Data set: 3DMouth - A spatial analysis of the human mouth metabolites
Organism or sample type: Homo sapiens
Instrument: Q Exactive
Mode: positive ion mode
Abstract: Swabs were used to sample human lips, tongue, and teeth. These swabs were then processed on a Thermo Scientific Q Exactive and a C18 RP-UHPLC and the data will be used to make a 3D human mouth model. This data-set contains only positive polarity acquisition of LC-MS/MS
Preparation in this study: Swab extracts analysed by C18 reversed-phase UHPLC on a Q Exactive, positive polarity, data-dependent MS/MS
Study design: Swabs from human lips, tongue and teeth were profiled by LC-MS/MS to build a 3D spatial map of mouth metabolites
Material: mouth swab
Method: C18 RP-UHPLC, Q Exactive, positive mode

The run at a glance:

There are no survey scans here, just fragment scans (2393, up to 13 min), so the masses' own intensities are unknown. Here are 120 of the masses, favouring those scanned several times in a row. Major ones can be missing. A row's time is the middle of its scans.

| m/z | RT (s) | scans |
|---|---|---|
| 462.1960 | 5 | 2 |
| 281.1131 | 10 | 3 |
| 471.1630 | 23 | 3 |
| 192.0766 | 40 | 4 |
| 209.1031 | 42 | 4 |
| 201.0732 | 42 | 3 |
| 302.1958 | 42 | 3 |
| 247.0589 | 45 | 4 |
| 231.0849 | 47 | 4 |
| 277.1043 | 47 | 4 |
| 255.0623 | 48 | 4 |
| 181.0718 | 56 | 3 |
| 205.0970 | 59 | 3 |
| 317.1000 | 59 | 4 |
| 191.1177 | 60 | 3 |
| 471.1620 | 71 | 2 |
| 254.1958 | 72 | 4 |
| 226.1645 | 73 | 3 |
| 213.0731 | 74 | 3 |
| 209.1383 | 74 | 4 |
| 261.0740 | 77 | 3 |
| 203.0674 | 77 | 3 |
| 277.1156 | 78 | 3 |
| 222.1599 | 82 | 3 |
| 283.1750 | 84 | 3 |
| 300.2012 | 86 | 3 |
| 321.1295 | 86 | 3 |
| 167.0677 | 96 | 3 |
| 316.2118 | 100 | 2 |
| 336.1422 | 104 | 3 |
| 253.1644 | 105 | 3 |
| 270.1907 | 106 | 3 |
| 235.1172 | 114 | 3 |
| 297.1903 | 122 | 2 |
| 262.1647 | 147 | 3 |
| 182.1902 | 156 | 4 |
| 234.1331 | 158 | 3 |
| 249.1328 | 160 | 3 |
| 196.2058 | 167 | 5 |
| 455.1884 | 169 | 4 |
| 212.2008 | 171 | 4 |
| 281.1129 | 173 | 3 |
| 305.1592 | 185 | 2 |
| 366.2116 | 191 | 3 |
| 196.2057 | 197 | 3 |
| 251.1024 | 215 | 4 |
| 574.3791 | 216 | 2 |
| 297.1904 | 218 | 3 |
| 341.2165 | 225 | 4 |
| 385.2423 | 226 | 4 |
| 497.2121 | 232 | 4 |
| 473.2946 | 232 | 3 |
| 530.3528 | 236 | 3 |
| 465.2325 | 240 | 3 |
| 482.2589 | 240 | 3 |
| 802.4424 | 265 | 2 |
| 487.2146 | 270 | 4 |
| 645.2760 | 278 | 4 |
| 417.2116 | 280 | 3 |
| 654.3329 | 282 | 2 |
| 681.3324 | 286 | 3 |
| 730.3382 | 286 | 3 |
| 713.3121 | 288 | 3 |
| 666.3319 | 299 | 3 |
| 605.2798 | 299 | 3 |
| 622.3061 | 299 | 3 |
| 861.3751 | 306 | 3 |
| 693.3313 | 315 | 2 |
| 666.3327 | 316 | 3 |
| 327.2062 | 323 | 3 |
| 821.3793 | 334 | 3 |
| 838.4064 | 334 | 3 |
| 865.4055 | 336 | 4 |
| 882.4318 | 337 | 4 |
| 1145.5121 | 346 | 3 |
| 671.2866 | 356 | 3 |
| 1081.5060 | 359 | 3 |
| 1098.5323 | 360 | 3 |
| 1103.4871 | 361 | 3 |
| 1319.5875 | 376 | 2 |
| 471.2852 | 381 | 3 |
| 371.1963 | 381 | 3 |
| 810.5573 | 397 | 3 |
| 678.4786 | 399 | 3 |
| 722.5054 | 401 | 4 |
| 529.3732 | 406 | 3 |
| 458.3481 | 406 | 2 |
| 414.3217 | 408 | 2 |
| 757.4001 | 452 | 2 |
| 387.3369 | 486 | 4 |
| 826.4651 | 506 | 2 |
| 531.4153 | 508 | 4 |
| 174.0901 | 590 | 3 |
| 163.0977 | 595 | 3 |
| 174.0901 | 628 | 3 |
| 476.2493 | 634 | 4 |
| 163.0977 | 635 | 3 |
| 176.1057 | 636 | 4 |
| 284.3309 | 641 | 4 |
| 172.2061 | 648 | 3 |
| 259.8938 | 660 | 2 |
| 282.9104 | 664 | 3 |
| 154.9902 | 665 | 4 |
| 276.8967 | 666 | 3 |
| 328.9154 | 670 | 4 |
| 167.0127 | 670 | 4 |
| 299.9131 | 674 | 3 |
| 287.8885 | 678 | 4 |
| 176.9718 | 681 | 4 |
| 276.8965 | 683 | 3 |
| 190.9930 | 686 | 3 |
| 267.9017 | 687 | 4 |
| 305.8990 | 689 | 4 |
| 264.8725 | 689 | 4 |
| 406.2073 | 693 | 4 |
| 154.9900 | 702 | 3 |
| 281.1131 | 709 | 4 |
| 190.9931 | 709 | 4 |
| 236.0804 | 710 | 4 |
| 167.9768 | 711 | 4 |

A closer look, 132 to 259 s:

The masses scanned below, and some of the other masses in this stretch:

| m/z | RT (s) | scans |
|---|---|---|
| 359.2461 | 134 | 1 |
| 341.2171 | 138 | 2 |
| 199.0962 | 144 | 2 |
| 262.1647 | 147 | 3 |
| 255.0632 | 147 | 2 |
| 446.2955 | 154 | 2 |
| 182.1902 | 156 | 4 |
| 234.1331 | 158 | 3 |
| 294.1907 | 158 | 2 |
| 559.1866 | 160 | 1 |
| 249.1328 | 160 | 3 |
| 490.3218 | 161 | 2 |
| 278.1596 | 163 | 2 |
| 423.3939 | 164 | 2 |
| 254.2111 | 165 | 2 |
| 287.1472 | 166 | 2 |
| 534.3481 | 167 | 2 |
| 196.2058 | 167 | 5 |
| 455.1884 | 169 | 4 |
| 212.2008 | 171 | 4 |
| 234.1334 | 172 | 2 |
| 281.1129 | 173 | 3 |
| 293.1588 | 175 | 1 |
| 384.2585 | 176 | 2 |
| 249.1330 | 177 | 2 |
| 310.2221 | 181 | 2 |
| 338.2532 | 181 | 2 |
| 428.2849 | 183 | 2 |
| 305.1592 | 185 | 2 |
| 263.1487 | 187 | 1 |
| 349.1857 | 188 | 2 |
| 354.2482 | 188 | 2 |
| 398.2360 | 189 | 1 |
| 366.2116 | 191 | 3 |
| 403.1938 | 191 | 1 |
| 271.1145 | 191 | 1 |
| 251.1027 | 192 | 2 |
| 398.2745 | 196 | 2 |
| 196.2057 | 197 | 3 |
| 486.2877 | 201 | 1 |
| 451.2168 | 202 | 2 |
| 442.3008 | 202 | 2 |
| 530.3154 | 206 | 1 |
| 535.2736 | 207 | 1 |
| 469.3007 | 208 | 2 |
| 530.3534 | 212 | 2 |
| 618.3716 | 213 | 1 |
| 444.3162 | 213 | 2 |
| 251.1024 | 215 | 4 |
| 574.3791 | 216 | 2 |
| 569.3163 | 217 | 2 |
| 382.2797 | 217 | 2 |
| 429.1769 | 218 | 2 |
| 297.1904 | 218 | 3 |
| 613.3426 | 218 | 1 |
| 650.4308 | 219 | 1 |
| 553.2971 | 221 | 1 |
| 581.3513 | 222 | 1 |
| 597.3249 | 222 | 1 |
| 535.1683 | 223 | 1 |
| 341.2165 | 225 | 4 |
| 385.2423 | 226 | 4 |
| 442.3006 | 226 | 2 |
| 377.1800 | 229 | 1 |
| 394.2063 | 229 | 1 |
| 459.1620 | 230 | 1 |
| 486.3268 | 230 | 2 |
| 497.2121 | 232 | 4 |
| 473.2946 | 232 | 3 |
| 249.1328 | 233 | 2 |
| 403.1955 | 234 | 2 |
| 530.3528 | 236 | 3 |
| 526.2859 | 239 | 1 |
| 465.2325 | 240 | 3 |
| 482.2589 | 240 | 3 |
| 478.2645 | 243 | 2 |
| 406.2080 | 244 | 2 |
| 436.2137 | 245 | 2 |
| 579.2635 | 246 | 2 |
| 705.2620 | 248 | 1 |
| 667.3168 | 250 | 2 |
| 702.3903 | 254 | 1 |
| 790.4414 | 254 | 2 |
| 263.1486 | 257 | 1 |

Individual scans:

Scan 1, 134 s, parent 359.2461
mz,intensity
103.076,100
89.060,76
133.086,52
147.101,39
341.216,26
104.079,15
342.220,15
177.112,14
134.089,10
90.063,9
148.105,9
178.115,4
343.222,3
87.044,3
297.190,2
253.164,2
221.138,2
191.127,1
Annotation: Neutral losses: NH3 to 342.220. Tentative composition C15H36NO8+. What was isolated is the M+1 isotope of that ion. Estimated probability 0.73.

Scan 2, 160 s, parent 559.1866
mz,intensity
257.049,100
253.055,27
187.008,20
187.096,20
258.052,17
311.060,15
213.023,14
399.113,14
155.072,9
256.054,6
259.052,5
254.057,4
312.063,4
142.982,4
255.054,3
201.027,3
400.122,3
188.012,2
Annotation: Candidate ion formulas, none certain: C21H35O17+ 0.53. The first would be C21H34O17 as [M+H]+.

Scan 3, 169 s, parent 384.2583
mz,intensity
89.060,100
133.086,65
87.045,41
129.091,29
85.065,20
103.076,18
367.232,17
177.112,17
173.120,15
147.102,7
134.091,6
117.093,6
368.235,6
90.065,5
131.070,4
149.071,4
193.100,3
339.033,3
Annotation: Neutral losses: NH3 to 367.232. Fragments: 133.086 C6H13O3+, 89.060 C4H9O2+. Ion C17H38NO8+, likely [M+NH4]+ of C17H34O8; structure open. Estimated probability 0.88. Likely class: Organooxygen compounds.
Structure candidates for C17H34O8 [M+NH4]+, most likely first: C=C(C)OCCOCCOCCOCCOCCOCCOCCO 0.20 | CC1(C)OCCOCCOCCOCCOCCOCCOCCO1 (in silico) 0.15 | not listed 0.65

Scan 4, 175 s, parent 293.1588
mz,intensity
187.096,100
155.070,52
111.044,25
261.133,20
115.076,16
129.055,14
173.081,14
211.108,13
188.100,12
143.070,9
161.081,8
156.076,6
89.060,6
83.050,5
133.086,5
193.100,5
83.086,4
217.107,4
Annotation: Ion C13H25O7+, likely [M+H]+ of C13H24O7; structure open. Estimated probability 0.99.
Structure candidates for C13H24O7 [M+H]+, most likely first: COC(=O)CCCCC(=O)OCCOCCOCCO (in silico) 0.12 | not listed 0.88

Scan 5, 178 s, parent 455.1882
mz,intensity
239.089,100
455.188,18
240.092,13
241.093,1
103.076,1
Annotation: The ion is C20H32NaO10+. Estimated probability 0.93. Likely class: Carboxylic acids and derivatives. Another ion of the same compound would help confirm this.

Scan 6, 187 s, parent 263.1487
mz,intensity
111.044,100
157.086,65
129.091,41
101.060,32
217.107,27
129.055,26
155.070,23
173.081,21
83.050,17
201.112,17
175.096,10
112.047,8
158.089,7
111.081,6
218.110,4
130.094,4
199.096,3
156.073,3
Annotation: Peaks explained: 217.107 C10H17O5+, 157.086 C8H13O3+, 129.091 C7H13O2+, 129.055 C6H9O3+, 111.044 C6H7O2+, 101.060 C5H9O2+. Ion C12H23O6+, likely [M+H]+ of C12H22O6; structure open. Estimated probability 1.00. Likely class: Fatty Acyls.
Structure candidates for C12H22O6 [M+H]+, most likely first: CCOC(=O)CCCCC(=O)OCCOCCO (in silico) 0.21 | not listed 0.79

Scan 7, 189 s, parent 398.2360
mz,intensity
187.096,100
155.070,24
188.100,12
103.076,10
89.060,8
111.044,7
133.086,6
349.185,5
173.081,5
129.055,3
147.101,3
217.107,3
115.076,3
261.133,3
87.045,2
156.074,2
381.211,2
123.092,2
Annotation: Fragments: 349.185 C16H29O8+, 187.096 C9H15O4+, 133.086 C6H13O3+, 111.044 C6H7O2+, 103.076 C5H11O2+, 89.060 C4H9O2+. Ion C17H36NO9+, likely [M+NH4]+ of C17H32O9; structure open. Estimated probability 0.89.

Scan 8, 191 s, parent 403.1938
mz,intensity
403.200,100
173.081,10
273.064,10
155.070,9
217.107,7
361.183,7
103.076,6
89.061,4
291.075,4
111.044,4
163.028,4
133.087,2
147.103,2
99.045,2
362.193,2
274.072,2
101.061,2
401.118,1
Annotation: Appears at about the same time as scan 7, and the two masses fit one molecule, C17H32O9, as [M+NH4]+ there and [M+Na]+ here. The ion is then C17H32NaO9+.

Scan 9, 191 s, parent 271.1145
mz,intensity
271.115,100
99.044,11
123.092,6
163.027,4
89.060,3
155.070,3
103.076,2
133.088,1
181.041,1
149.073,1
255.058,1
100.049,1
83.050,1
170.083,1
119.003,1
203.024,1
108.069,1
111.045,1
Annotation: Low-mass fragments fit 89.060 C4H9O2+. Often a marker: 89.060 (polyethylene glycol unit); isomers are possible.

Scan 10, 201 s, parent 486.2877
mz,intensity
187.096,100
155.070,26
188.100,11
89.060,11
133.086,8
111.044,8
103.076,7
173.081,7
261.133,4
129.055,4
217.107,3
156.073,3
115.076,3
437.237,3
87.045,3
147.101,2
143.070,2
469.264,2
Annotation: Fragments: 261.133 C12H21O6+, 187.096 C9H15O4+, 133.086 C6H13O3+, 111.044 C6H7O2+, 103.076 C5H11O2+, 89.060 C4H9O2+. Ion C21H44NO11+, likely [M+NH4]+ of C21H40O11; structure open. Estimated probability 0.98.
Structure candidates for C21H40O11 [M+NH4]+, most likely first: COC(=O)CCCCC(=O)OCCOCCOCCOCCOCCOCCOCCO (in silico) 0.10 | not listed 0.90

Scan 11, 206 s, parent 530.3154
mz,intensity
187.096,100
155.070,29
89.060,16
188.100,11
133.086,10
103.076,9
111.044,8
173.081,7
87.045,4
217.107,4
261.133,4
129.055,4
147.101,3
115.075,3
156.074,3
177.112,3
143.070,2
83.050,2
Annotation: Ion C23H48NO12+, likely [M+NH4]+ of C23H44O12; structure open. Estimated probability 0.98.

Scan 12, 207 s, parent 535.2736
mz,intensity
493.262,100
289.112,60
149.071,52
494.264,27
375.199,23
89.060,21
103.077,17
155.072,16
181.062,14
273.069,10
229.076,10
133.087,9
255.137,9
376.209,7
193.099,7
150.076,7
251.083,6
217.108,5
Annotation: Elutes with scan 11, and the two masses fit one molecule, C23H44O12, as [M+NH4]+ there and [M+Na]+ here. The ion is then C23H44NaO12+.

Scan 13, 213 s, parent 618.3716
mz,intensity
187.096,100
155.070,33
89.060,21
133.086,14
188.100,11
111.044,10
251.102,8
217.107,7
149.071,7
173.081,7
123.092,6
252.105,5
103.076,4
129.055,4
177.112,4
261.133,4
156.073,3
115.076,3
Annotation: Peaks explained: 187.096 C9H15O4+, 89.060 C4H9O2+. Ion C27H56NO14+, likely [M+NH4]+ of C27H52O14; structure open. Estimated probability 0.96.
Structure candidates for C27H52O14 [M+NH4]+, most likely first: COC(=O)CCCCC(=O)OCCOCCOCCOCCOCCOCCOCCOCCOCCOCCO (in silico) 0.09 | COCCOCCOCCOCCOCCOCCOCCOCCOCCOCCOC(=O)CCCCC(=O)O 0.08 | not listed 0.83

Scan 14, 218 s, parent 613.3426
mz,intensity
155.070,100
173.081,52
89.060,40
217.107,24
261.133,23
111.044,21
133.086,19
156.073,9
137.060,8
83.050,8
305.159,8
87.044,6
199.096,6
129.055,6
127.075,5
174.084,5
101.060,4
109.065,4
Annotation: Tentative composition C28H53O14+. Estimated probability 0.90.

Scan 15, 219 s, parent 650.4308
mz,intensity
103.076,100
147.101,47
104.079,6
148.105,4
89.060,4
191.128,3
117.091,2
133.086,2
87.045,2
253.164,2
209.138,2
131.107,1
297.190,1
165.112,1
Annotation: Peaks explained: 147.101 C7H15O3+, 103.076 C5H11O2+. Ion C29H64NO14+, likely [M+NH4]+ of C29H60O14; structure open. Estimated probability 0.84. Likely class: Organooxygen compounds.
Structure candidates for C29H60O14 [M+NH4]+, most likely first: CCOCCOCCOCCOCCOCCOCCOCCOCCOCCOCCOCCOCCOCCOC 0.23 | not listed 0.77

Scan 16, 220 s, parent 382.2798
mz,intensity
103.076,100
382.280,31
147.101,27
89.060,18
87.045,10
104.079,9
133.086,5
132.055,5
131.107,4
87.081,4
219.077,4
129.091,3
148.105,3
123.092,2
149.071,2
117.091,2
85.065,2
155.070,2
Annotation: Tentative composition C18H40NO7+. Estimated probability 0.76.

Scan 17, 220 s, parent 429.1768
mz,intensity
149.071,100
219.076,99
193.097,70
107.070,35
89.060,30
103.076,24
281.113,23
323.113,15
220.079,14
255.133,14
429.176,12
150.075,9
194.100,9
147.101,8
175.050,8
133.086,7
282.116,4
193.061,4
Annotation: Tentative composition C21H25N4O6+. Estimated probability 0.56.
Structure candidates for C21H24N4O6 [M+H]+, most likely first: Cc1ccc(NC(=O)Nc2ccc(C)c(NC(=O)OCCOCCO)c2)cc1N=C=O (in silico) 0.14 | not listed 0.86

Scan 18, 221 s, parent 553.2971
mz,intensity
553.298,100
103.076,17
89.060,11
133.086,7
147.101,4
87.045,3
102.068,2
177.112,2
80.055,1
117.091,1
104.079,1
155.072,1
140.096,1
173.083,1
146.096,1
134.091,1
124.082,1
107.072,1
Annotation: Ion C24H50KO11+, likely [M+K]+ of C24H50O11; structure open. Estimated probability 0.87. Likely class: Organooxygen compounds. Another ion of the same compound would help confirm this.

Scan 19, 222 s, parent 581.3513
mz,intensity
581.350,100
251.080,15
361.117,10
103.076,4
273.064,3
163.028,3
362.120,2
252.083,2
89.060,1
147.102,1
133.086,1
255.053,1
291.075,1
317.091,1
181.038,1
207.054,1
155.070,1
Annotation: The ion is C26H54NaO12+. Another ion of the same compound would help confirm this.

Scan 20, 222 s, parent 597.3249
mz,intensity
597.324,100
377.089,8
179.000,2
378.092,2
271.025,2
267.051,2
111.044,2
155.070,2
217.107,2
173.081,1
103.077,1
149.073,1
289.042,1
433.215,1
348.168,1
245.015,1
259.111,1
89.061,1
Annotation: Tentative composition C26H54KO12+. Another ion of the same compound would help confirm this.

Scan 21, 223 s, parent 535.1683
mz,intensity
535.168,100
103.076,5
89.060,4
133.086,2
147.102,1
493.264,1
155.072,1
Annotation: Low-mass fragments fit 89.060 C4H9O2+. Often a marker: 89.060 (polyethylene glycol unit); isomers are possible. Candidate ion formulas, none certain: C22H31O15+ 0.21.

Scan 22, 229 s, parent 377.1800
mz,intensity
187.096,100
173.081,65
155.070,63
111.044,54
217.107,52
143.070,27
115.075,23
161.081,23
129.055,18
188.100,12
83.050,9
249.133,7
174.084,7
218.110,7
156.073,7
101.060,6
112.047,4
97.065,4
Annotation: Ion C17H29O9+, likely [M+H]+ of C17H28O9; structure open. Estimated probability 0.93. Likely class: Carboxylic acids and derivatives.

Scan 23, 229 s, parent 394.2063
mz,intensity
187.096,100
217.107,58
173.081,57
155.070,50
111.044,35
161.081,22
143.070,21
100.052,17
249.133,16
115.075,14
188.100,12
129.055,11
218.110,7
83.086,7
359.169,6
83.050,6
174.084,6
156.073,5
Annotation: Elutes with scan 22, and together they fit one molecule, C17H28O9, as [M+H]+ there and [M+NH4]+ here. The ion is then C17H32NO9+.
Structure candidates for C17H28O9 [M+NH4]+, most likely first: COC(=O)CCCCC(=O)OCCOCCOC(=O)CCCCC(=O)O (in silico) 0.14 | not listed 0.86

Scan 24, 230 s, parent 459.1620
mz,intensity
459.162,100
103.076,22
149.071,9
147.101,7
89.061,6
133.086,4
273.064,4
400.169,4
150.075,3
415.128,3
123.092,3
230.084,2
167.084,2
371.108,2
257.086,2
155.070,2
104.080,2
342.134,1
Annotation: Ion C19H32KO10+, likely [M+K]+ of C19H32O10; structure open. Estimated probability 0.91. Likely class: Carboxylic acids and derivatives. Another ion of the same compound would help confirm this.

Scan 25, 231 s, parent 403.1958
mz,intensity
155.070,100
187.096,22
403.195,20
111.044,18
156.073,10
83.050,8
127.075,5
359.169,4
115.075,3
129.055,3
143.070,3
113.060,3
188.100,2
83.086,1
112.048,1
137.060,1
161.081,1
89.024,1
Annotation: The ion is C19H31O9+. Another ion of the same compound would help confirm this. Estimated probability 0.95.

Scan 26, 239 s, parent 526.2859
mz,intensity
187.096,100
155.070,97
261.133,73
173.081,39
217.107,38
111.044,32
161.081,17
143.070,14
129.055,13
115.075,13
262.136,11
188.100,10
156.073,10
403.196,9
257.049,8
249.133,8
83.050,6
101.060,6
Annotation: Fragments: 261.133 C12H21O6+, 217.107 C10H17O5+, 187.096 C9H15O4+. Ion C23H44NO12+, likely [M+NH4]+ of C23H40O12; structure open. Estimated probability 0.99. Likely class: Carboxylic acids and derivatives.

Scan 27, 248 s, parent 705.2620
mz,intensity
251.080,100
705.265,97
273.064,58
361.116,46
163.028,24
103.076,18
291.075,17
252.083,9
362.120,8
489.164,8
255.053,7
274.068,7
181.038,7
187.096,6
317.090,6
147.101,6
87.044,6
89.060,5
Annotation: Low-mass fragments fit 89.060 C4H9O2+, 87.044 C4H7O2+.

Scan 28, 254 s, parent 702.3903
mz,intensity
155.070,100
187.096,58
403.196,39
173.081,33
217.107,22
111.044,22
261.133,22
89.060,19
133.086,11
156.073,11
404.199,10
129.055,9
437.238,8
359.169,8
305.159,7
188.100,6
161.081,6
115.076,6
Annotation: Fragments: 217.107 C10H17O5+, 187.096 C9H15O4+, 111.044 C6H7O2+. Ion C31H60NO16+, likely [M+NH4]+ of C31H56O16; structure open. Estimated probability 0.97. Likely class: Carboxylic acids and derivatives.

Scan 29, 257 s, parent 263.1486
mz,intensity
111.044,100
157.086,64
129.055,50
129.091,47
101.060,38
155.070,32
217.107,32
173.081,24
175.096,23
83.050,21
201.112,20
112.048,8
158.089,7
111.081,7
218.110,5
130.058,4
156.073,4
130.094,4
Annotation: The ion is C12H23O6+. Estimated probability 1.00. Likely class: Fatty Acyls.

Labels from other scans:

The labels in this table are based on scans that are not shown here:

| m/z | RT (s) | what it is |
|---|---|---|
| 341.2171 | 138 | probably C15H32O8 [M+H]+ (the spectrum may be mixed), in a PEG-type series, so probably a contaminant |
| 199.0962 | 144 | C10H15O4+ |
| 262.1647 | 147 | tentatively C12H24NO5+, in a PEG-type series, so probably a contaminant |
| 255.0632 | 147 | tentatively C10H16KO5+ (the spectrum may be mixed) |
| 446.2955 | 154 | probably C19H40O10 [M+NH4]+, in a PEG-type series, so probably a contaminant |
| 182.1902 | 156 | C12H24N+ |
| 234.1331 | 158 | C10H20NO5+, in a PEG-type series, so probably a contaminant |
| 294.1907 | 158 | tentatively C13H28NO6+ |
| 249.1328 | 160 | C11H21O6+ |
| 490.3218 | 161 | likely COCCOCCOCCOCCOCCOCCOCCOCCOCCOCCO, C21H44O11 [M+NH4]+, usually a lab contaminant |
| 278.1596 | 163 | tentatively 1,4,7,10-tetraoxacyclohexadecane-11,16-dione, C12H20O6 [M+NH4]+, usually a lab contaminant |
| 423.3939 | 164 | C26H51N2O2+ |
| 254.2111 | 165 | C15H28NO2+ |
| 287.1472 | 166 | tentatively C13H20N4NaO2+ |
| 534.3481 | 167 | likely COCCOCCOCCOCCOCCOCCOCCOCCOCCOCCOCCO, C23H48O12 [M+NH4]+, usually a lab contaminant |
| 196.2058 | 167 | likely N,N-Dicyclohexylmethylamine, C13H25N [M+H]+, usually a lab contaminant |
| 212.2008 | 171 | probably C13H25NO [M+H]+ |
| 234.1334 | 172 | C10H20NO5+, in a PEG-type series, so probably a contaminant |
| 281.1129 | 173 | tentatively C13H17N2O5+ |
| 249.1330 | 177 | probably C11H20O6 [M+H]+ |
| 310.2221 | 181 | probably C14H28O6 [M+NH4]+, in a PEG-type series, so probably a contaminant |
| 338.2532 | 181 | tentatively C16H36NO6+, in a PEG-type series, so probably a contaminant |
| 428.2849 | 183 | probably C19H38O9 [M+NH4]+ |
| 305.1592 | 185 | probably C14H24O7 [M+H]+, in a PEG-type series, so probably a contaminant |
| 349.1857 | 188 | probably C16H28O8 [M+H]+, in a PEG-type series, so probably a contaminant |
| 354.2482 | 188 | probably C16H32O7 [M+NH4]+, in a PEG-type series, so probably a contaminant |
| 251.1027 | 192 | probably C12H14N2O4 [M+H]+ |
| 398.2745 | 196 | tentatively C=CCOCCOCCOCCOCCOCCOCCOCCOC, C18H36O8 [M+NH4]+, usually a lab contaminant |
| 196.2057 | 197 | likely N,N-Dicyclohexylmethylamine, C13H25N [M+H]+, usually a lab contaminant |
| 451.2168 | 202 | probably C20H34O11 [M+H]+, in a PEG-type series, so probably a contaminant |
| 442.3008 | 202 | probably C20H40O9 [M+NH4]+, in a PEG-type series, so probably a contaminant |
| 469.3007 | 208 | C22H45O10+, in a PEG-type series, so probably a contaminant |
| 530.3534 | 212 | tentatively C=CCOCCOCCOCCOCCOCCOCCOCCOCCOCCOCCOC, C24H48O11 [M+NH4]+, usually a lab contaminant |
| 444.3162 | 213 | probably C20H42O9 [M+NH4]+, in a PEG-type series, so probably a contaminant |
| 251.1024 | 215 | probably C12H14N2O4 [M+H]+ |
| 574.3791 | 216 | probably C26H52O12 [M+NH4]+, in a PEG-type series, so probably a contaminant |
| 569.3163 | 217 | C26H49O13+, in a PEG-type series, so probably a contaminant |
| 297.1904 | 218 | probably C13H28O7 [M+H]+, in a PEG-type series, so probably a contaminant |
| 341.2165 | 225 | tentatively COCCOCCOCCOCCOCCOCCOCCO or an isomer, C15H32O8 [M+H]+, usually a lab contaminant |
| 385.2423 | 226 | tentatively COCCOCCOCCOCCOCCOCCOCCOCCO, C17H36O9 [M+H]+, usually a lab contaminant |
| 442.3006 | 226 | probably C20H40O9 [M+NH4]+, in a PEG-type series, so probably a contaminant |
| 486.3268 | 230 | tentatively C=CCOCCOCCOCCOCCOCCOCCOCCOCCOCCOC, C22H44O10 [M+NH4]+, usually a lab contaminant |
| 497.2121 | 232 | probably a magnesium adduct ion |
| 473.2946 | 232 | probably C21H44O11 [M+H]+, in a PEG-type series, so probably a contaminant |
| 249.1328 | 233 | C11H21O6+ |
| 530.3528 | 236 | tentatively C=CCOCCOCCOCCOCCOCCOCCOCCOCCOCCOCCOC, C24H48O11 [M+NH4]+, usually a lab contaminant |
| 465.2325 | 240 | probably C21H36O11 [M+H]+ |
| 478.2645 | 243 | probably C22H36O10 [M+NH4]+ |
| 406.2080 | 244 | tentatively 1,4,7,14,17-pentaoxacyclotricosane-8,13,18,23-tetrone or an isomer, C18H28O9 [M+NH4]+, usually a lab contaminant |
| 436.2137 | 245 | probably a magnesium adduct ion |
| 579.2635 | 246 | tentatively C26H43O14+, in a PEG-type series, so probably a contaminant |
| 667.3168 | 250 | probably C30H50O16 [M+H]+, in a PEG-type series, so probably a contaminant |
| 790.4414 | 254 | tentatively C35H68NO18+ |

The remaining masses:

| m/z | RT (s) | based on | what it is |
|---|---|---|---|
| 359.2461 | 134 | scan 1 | perhaps an isotope peak of C15H36NO8+ |
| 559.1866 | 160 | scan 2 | no label |
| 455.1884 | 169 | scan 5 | probably C20H32NaO10+ |
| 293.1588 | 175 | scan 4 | probably C13H24O7 [M+H]+ |
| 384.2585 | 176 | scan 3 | probably C17H34O8 [M+NH4]+ |
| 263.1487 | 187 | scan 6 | probably C12H22O6 [M+H]+ |
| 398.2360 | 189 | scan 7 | probably C17H32O9 [M+NH4]+ |
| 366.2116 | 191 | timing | probably [M+NH4]+ of the molecule that gives 349.1857 (C16H28O8), in a PEG-type series, so probably a contaminant |
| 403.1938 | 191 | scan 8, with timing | probably [M+Na]+ of the molecule that gives 398.2360 (C17H32O9) |
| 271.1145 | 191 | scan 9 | no label |
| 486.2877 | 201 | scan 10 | probably C21H40O11 [M+NH4]+ |
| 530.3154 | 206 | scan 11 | probably C23H44O12 [M+NH4]+ |
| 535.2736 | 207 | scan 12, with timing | probably [M+Na]+ of the molecule that gives 530.3154 (C23H44O12) |
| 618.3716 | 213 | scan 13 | probably C27H52O14 [M+NH4]+ |
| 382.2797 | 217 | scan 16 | tentatively C18H40NO7+, in a PEG-type series, so probably a contaminant |
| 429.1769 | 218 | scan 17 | tentatively C21H25N4O6+ |
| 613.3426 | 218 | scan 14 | tentatively C28H53O14+, in a PEG-type series, so probably a contaminant |
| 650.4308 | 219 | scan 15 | probably C29H60O14 [M+NH4]+, in a PEG-type series, so probably a contaminant |
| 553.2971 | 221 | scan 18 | probably C24H50O11 [M+K]+ |
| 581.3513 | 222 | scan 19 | probably C26H54NaO12+ |
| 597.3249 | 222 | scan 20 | tentatively C26H54KO12+ |
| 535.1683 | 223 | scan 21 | no label |
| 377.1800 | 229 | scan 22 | probably C17H28O9 [M+H]+ |
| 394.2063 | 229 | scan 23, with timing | probably [M+NH4]+ of the molecule that gives 377.1800 (C17H28O9) |
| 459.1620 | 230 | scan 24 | probably C19H32O10 [M+K]+ |
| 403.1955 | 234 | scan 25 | probably C19H31O9+ |
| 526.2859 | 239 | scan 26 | probably C23H40O12 [M+NH4]+ |
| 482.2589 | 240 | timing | probably [M+NH4]+ of the molecule that gives 465.2325 (C21H36O11) |
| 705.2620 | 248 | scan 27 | no label |
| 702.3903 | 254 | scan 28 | probably C31H56O16 [M+NH4]+ |
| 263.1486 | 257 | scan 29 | C12H23O6+ |

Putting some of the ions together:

- At 188 s, 2 masses probably come from one molecule, C16H28O8, in a PEG-type series, so probably a contaminant: 349.1857 [M+H]+ and 366.2116 [M+NH4]+.
- At 189 s, 2 masses probably come from one molecule, C17H32O9: 398.2360 [M+NH4]+ and 403.1938 [M+Na]+.
- At 206 s, 2 masses probably come from one molecule, C23H44O12: 530.3154 [M+NH4]+ and 535.2736 [M+Na]+.
- At 229 s, 2 masses probably come from one molecule, C17H28O9: 377.1800 [M+H]+ and 394.2063 [M+NH4]+.
- At 240 s, 2 masses probably come from one molecule, C21H36O11: 465.2325 [M+H]+ and 482.2589 [M+NH4]+.